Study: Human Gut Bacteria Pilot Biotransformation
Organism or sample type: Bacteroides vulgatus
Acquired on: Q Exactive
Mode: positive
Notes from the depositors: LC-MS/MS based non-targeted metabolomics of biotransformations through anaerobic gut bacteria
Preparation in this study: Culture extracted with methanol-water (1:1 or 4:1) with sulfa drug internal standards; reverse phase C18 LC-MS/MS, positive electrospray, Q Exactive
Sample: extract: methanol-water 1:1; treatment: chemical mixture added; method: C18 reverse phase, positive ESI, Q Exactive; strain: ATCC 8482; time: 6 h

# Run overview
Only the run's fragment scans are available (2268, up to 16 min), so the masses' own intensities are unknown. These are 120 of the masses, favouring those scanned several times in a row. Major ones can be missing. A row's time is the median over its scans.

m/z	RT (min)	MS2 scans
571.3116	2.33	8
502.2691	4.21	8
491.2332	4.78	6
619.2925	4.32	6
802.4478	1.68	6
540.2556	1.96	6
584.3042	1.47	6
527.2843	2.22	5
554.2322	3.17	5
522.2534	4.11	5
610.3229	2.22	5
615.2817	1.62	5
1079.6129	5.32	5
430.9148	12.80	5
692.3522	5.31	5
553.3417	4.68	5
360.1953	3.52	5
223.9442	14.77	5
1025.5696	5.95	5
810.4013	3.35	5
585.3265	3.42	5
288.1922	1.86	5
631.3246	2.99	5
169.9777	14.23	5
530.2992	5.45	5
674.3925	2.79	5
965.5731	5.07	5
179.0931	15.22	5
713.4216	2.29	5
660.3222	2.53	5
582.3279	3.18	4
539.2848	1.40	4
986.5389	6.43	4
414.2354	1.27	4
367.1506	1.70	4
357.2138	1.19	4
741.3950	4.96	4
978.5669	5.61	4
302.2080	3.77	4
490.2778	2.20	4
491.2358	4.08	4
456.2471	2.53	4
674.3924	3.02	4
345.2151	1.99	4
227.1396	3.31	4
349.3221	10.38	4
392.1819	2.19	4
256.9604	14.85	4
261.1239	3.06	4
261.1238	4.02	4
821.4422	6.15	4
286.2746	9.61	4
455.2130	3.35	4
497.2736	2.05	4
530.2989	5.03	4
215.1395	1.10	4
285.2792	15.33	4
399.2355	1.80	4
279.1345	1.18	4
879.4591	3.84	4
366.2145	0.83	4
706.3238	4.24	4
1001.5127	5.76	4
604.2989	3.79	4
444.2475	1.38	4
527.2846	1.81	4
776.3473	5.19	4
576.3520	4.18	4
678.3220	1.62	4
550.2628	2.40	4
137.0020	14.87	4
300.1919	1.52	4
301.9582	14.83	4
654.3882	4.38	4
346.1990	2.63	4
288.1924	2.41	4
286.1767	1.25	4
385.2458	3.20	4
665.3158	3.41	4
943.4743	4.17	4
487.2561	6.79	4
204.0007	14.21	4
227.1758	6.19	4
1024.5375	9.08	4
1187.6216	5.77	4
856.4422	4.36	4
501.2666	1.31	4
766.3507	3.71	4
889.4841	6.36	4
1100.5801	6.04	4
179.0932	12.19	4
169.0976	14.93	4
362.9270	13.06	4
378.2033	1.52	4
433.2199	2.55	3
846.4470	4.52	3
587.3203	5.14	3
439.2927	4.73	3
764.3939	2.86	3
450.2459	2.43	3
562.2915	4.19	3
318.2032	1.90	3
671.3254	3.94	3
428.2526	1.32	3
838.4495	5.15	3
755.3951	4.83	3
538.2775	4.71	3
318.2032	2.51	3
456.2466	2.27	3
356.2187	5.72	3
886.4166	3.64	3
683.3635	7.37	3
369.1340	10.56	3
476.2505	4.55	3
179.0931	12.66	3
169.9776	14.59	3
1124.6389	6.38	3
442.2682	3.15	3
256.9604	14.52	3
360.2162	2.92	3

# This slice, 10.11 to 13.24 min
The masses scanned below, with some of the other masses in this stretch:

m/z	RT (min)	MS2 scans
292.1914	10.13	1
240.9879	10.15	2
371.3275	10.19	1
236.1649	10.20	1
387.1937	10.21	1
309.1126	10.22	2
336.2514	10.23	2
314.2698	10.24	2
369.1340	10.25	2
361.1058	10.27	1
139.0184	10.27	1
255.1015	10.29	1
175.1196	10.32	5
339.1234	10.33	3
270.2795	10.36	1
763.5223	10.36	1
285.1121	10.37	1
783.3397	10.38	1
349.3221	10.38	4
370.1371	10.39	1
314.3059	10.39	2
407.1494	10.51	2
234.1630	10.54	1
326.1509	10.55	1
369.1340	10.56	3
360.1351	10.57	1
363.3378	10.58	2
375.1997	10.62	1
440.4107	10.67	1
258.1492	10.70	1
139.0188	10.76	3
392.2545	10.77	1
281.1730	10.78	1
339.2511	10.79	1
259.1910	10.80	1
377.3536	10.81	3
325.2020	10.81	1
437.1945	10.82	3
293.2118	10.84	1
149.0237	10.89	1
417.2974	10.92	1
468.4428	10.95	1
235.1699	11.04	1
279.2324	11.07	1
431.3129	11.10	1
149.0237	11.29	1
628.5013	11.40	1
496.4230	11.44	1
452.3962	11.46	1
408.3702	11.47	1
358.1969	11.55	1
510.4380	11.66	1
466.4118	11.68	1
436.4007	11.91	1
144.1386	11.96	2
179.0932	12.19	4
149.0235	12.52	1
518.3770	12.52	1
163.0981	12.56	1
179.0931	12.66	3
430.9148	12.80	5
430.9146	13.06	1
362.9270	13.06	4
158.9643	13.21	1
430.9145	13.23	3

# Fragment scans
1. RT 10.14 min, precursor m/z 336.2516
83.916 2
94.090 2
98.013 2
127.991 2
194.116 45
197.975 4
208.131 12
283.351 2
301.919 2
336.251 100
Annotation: Ion formula C18H35NNaO3+; adduct and structure open. Class: Carboxylic acids and derivatives. A better scan would help confirm this.
Peaks: 336.251 = C18H35NNaO3+ (precursor); 208.131 = C10H19NNaO2+; 194.116 = C9H17NNaO2+
Possible structures for C18H35NO3 [M+Na]+ (probability): N-palmitoylglycine, CCCCCCCCCCCCCCCC(=O)NCC(=O)O: 22%; 9-(nonanoylamino)nonanoic Acid, CCCCCCCCC(=O)NCCCCCCCCC(=O)O: 3%; not listed: 75%

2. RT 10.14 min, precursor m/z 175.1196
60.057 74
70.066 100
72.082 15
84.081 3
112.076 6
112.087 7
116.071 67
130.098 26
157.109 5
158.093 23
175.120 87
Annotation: C6H14N4O2, seen as [M+H]+. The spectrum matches Arginine, N=C(N)NCCCC(N)C(=O)O (MSI level 2).
Peaks: 175.120 = C6H15N4O2+ (precursor); 158.093 = C6H12N3O2+ loss of NH3; 157.109 = C6H13N4O+ loss of H2O; 130.098 = C5H12N3O+ loss of CH3NO; 116.071 = C5H10NO2+ (*CCCC(N)C(=O)O); 112.087 = C5H10N3+ loss of CH5NO2; 72.082 = C4H10N+; 70.066 = C4H8N+

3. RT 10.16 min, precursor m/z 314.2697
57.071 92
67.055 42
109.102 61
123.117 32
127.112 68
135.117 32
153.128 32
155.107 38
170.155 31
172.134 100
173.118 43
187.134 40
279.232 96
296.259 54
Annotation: Ion formula C18H36NO3+; adduct and structure open. Class: Fatty Acyls.
Peaks: 296.259 = C18H34NO2+ loss of H2O; 279.232 = C18H31O2+ loss of H2O + NH3; 187.134 = C10H19O3+; 173.118 = C9H17O3+; 172.134 = C9H18NO2+; 170.155 = C10H20NO+; 155.107 = C9H15O2+; 153.128 = C10H17O+; 135.117 = C10H15+; 127.112 = C8H15O+; 123.117 = C9H15+; 109.102 = C8H13+; 67.055 = C5H7+; 57.071 = C4H9+

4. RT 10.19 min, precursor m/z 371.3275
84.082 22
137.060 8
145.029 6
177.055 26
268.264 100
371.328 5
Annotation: Ion formula probably C21H43N2O3+.
Peaks: 371.328 = C21H43N2O3+ (precursor); 268.264 = C17H34NO+; 137.060 = C8H9O2+; 84.082 = C5H10N+

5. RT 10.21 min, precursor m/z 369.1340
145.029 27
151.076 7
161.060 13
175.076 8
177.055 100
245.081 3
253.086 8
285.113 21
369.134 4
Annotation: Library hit: curcumin; C21H20O6; [M+H]+; COc1cc(C=CC(=O)CC(=O)C=Cc2ccc(O)c(OC)c2)ccc1O. Ambiguous: COc1cc(C=CC(=O)C=C(O)C=Cc2ccc(O)c(OC)c2)ccc1O fits too. Class: Phenylpropanoids and polyketides > Diarylheptanoids.
Peaks: 369.134 = C21H21O6+ (precursor); 285.113 = C17H17O4+ loss of C4H4O2; 253.086 = C16H13O3+; 245.081 = C14H13O4+; 177.055 = C10H9O3+; 175.076 = C11H11O2+; 161.060 = C10H9O2+; 151.076 = C9H11O2+; 145.029 = C9H5O2+

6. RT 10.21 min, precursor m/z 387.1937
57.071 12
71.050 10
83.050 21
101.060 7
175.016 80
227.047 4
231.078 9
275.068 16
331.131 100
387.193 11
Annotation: Ion formula probably C21H27N2O5+.
Peaks: 387.193 = C21H27N2O5+ (precursor); 331.131 = C17H19N2O5+ loss of C4H8; 275.068 = C13H11N2O5+; 101.060 = C5H9O2+; 83.050 = C5H7O+; 71.050 = C4H7O+; 57.071 = C4H9+

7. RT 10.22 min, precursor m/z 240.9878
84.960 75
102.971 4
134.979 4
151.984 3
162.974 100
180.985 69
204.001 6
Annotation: Likely inorganic or metal-containing ion.

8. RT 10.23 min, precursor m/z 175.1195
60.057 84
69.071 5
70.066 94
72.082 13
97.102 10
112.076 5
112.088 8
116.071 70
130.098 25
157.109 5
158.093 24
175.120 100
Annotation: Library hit: Arginine; C6H14N4O2; [M+H]+; N=C(N)NCCCC(N)C(=O)O. Class: Organic acids and derivatives > Carboxylic acids and derivatives.
Peaks: 175.120 = C6H15N4O2+ (precursor); 158.093 = C6H12N3O2+ loss of NH3; 157.109 = C6H13N4O+ loss of H2O; 130.098 = C5H12N3O+ loss of CH3NO; 116.071 = C5H10NO2+ (*CCCC(N)C(=O)O); 112.088 = C5H10N3+ loss of CH5NO2; 72.082 = C4H10N+; 70.066 = C4H8N+

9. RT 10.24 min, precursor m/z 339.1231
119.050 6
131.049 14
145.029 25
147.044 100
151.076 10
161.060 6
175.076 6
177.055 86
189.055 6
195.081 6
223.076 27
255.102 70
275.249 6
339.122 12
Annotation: [M+H]+ of Demethoxycurcumin (C20H18O5); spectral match. COc1cc(C=CC(=O)CC(=O)C=Cc2ccc(O)cc2)ccc1O. Compound class: Phenylpropanoids and polyketides > Diarylheptanoids.
Peaks: 339.122 = C20H19O5+ (precursor); 255.102 = C16H15O3+ loss of C4H4O2; 223.076 = C15H11O2+; 195.081 = C14H11O+; 189.055 = C11H9O3+; 177.055 = C10H9O3+ feruloyl acylium; 175.076 = C11H11O2+; 161.060 = C10H9O2+ (*CC(=O)C=Cc1ccc(O)cc1); 151.076 = C9H11O2+; 147.044 = C9H7O2+ coumaroyl acylium; 145.029 = C9H5O2+; 131.049 = C9H7O+; 119.050 = C8H7O+ (*C=Cc1ccc(O)cc1)

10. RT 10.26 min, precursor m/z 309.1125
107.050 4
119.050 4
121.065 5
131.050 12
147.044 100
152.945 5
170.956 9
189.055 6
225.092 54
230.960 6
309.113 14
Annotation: [M+H]+, C19H16O4, O=C(C=Cc1ccc(O)cc1)CC(=O)C=Cc1ccc(O)cc1, Bisdemethoxycurcumin [level 2] Ambiguous: 5-hydroxy-1,7-bis(4-hydroxyphenyl)hepta-1,4,6-trien-3-one (O=C(C=Cc1ccc(O)cc1)C=C(O)C=Cc1ccc(O)cc1) fits too. (Diarylheptanoids).
Peaks: 309.113 = C19H17O4+ (precursor); 225.092 = C15H13O2+ loss of C4H4O2; 189.055 = C11H9O3+; 147.044 = C9H7O2+; 131.050 = C9H7O+; 121.065 = C8H9O+; 119.050 = C8H7O+; 107.050 = C7H7O+

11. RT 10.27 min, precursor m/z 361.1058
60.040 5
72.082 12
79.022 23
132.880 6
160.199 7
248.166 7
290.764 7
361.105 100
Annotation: Appears at about the same time as scan 9, and the two masses fit one molecule, C20H18O5, as [M+H]+ there and [M+Na]+ here. The ion is then C20H18NaO5+.

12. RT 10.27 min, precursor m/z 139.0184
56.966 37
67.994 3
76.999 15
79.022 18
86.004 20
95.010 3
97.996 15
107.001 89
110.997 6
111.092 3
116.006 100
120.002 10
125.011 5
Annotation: Likely calcium adduct ion: CaC4H7N2O+. A better scan would help confirm this.

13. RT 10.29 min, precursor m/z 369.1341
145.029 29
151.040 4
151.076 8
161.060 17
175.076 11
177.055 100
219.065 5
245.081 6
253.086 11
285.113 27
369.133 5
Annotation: Level 2: curcumin | C21H20O6 | [M+H]+ | COc1cc(C=CC(=O)CC(=O)C=Cc2ccc(O)c(OC)c2)ccc1O The spectrum does not separate it from COc1cc(C=CC(=O)C=C(O)C=Cc2ccc(O)c(OC)c2)ccc1O. Class: Diarylheptanoids.
Peaks: 369.133 = C21H21O6+ (precursor); 285.113 = C17H17O4+ loss of C4H4O2; 253.086 = C16H13O3+; 245.081 = C14H13O4+; 219.065 = C12H11O4+; 177.055 = C10H9O3+; 175.076 = C11H11O2+; 161.060 = C10H9O2+; 151.076 = C9H11O2+; 151.040 = C8H7O3+; 145.029 = C9H5O2+

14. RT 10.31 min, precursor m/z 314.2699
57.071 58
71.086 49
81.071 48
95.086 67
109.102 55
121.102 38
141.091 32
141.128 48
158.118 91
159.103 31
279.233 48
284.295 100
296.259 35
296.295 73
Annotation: Likely formula C18H35NO3 ([M+H]+, ion C18H36NO3+).
Peaks: 296.259 = C18H34NO2+ loss of H2O; 279.233 = C18H31O2+ loss of H2O + NH3; 159.103 = C8H15O3+; 158.118 = C8H16NO2+; 141.128 = C9H17O+; 141.091 = C8H13O2+; 121.102 = C9H13+; 109.102 = C8H13+; 95.086 = C7H11+; 81.071 = C6H9+; 71.086 = C5H11+; 57.071 = C4H9+

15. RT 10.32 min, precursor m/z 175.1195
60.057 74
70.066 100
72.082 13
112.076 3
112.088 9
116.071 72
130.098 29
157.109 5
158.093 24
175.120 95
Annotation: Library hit: Arginine; C6H14N4O2; [M+H]+; N=C(N)NCCCC(N)C(=O)O.
Peaks: 175.120 = C6H15N4O2+ (precursor); 158.093 = C6H12N3O2+ loss of NH3; 157.109 = C6H13N4O+ loss of H2O; 130.098 = C5H12N3O+ loss of CH3NO; 116.071 = C5H10NO2+ (*CCCC(N)C(=O)O); 112.088 = C5H10N3+ loss of CH5NO2; 72.082 = C4H10N+; 70.066 = C4H8N+

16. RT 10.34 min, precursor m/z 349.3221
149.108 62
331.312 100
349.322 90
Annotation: Likely formula C22H40N2O ([M+H]+, ion C22H41N2O+).
Peaks: 349.322 = C22H41N2O+ (precursor); 331.312 = C22H39N2+ loss of H2O; 149.108 = C9H13N2+

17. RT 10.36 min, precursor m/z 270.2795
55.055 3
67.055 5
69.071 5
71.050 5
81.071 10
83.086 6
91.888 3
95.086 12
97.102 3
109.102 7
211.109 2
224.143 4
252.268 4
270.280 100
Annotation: Likely formula C17H35NO ([M+H]+, ion C17H36NO+).
Peaks: 270.280 = C17H36NO+ (precursor); 252.268 = C17H34N+ loss of H2O; 109.102 = C8H13+; 97.102 = C7H13+; 95.086 = C7H11+; 83.086 = C6H11+; 81.071 = C6H9+; 71.050 = C4H7O+; 69.071 = C5H9+; 67.055 = C5H7+; 55.055 = C4H7+
Possible structures for C17H35NO [M+H]+ (probability): 1-deoxymethyl-3-dehydrosphinganine, CCCCCCCCCCCCCCCC(=O)CN: 39%; not listed: 61%

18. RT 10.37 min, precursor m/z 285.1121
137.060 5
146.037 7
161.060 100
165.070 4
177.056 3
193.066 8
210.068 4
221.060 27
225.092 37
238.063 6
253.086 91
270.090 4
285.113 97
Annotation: Tentatively guaiacyl chalcone, COc1cc(C=CC(O)c2ccc(O)c(OC)c2)ccc1O (C17H18O5, [M+H-H2O]+).
Peaks: 285.113 = C17H17O4+ (precursor); 253.086 = C16H13O3+ loss of CH4O; 225.092 = C15H13O2+ loss of C2H4O2; 221.060 = C15H9O2+; 193.066 = C14H9O+ loss of C3H8O3; 165.070 = C13H9+; 161.060 = C10H9O2+; 137.060 = C8H9O2+
Possible structures (probability): guaiacyl chalcone, COc1cc(C=CC(O)c2ccc(O)c(OC)c2)ccc1O as [M+H-H2O]+: 54%; COc1cc(C=C=Cc2ccc(O)c(OC)c2)ccc1O as [M+H]+: 4%; not listed: 42%

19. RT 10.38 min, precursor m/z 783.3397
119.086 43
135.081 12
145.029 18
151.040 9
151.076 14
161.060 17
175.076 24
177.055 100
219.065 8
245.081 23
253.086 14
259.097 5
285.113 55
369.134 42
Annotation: By mass alone: 135.081 C9H11O+, 119.086 C9H11+. No confident formula. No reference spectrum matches.

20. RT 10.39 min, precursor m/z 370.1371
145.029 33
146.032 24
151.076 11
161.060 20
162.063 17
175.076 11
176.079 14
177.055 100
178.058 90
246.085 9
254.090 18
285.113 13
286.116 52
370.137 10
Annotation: Ion formula probably C21H21O6+. The selected precursor is its M+1 isotope peak.

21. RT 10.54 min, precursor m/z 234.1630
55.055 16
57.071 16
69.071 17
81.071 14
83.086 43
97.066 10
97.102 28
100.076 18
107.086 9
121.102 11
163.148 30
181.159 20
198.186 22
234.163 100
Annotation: [M+H]+ of C12H24ClNO; a weak lead is 12-chlorododecanamide, NC(=O)CCCCCCCCCCCCl or something close to it.
Peaks: 234.163 = C12H25ClNO+ (precursor); 198.186 = C12H24NO+ loss of HCl; 121.102 = C9H13+; 107.086 = C8H11+; 100.076 = C5H10NO+; 97.102 = C7H13+; 97.066 = C6H9O+; 83.086 = C6H11+; 81.071 = C6H9+; 69.071 = C5H9+; 57.071 = C4H9+; 55.055 = C4H7+

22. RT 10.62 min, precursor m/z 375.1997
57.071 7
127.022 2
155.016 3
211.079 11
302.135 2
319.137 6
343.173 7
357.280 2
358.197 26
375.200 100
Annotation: Likely formula C22H30O3S ([M+H]+, ion C22H31O3S+). Class: Benzene and substituted derivatives.
Peaks: 375.200 = C22H31O3S+ (precursor); 358.197 = C22H30O2S+•; 343.173 = C21H27O2S+ loss of CH4O; 319.137 = C18H23O3S+ loss of C4H8; 211.079 = C11H15O2S+; 155.016 = C7H7O2S+; 127.022 = C6H7OS+; 57.071 = C4H9+
Possible structures for C22H30O3S [M+H]+ (probability): Cc1cc(O)c(C(C)(C)C)cc1S(=O)c1cc(C(C)(C)C)c(O)cc1C: 36%; Cc1cc(S(=O)c2cc(C)c(O)c(C(C)(C)C)c2)cc(C(C)(C)C)c1O: 18%; not listed: 46%

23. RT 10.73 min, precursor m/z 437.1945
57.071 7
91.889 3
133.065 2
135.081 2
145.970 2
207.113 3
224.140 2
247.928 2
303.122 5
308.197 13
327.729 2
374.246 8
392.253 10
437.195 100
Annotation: Ion formula probably C24H30NaO6+. A better scan would help confirm this.

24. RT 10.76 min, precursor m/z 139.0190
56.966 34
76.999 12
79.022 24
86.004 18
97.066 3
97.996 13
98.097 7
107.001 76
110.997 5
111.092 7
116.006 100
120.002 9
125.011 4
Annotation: No confident formula. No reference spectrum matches.

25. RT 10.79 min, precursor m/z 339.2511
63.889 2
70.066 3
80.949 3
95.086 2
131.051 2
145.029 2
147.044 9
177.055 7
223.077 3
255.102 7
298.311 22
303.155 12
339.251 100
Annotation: By mass alone: 95.086 C7H11+, 70.066 C4H8N+. No confident formula. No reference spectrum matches.

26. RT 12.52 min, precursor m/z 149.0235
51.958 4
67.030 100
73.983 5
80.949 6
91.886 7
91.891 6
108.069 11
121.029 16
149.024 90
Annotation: Ion formula probably C8H5O3+. A better scan would help confirm this.

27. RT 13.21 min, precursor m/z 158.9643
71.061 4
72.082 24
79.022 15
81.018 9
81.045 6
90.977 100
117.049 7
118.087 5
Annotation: No confident formula. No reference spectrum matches.

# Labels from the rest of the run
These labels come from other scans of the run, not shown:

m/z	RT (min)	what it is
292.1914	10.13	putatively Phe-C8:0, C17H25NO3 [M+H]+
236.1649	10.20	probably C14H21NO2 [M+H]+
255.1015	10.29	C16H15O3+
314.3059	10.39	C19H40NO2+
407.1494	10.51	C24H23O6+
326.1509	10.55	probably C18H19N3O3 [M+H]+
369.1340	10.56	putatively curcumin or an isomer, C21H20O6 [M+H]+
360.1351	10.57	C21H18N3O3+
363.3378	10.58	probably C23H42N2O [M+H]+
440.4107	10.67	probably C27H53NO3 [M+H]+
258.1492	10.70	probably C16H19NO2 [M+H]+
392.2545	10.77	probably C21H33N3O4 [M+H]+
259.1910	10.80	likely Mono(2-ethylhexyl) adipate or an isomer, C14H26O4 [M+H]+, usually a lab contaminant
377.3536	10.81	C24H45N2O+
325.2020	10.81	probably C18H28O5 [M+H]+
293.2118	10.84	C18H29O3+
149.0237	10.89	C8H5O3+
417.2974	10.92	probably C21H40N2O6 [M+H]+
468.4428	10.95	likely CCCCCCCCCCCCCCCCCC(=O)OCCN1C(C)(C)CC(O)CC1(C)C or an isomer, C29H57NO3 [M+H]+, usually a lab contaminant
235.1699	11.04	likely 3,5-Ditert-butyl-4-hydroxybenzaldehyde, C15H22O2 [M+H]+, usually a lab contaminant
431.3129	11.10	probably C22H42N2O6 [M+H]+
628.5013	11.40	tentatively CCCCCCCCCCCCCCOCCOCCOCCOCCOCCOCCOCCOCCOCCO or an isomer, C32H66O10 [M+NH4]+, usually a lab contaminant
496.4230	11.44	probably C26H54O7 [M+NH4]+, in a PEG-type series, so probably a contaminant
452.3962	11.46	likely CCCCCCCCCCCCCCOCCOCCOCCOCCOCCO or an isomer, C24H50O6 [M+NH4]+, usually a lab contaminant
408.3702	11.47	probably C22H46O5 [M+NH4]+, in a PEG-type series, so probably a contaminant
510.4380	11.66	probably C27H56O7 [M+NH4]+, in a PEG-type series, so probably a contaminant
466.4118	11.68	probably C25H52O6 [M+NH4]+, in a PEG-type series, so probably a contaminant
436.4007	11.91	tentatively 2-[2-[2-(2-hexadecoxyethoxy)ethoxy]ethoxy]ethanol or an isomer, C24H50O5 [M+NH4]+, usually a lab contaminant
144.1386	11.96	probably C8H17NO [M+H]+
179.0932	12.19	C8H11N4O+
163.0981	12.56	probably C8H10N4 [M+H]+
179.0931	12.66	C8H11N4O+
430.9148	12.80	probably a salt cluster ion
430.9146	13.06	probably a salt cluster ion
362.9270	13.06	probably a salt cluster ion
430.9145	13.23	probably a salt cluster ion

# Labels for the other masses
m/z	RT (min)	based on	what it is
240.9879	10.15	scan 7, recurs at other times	probably an inorganic or metal-containing ion (perhaps background, or a peak's tail)
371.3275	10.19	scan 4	tentatively C21H43N2O3+
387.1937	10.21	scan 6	tentatively C21H27N2O5+
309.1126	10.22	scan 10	putatively Bisdemethoxycurcumin or an isomer, C19H16O4 [M+H]+
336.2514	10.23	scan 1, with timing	probably [M+Na]+ of the molecule that gives 314.2698 (C18H35NO3)
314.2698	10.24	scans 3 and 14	probably C18H35NO3 [M+H]+
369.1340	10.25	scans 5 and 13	putatively curcumin or an isomer, C21H20O6 [M+H]+
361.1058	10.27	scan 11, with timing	probably [M+Na]+ of the molecule that gives 339.1234 (putatively Demethoxycurcumin)
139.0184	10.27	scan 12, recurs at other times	probably a calcium adduct ion (perhaps background, or a peak's tail)
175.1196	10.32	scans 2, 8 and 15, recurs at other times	putatively Arginine, C6H14N4O2 [M+H]+ (perhaps background, or a peak's tail)
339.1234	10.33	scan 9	putatively Demethoxycurcumin, C20H18O5 [M+H]+
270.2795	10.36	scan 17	probably C17H35NO [M+H]+
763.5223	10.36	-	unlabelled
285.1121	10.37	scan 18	tentatively guaiacyl chalcone, C17H18O5 [M+H-H2O]+
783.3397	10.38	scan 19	unlabelled
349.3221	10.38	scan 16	probably C22H40N2O [M+H]+
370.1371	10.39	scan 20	perhaps an isotope peak of C21H21O6+
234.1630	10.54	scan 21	tentatively 12-chlorododecanamide or an isomer, C12H24ClNO [M+H]+
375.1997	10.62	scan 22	probably C22H30O3S [M+H]+
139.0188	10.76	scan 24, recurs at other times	unlabelled (perhaps background, or a peak's tail)
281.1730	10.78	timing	probably [M+Na]+ of the molecule that gives 259.1910 (likely Mono(2-ethylhexyl) adipate or an isomer), usually a lab contaminant
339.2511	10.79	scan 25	unlabelled
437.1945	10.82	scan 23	tentatively C24H30NaO6+
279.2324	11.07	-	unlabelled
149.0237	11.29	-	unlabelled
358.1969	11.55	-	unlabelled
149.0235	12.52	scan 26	tentatively C8H5O3+
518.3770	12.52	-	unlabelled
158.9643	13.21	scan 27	unlabelled

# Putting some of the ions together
- At 10.24 min, 2 masses probably come from one molecule, C18H35NO3: 314.2698 [M+H]+ and 336.2514 [M+Na]+.
- At 10.33 min, 2 masses probably come from one molecule, putatively Demethoxycurcumin (C20H18O5): 339.1234 [M+H]+ and 361.1058 [M+Na]+.
- At 10.80 min, 2 masses probably come from one molecule, likely Mono(2-ethylhexyl) adipate or an isomer (C14H26O4), usually a lab contaminant: 259.1910 [M+H]+ and 281.1730 [M+Na]+.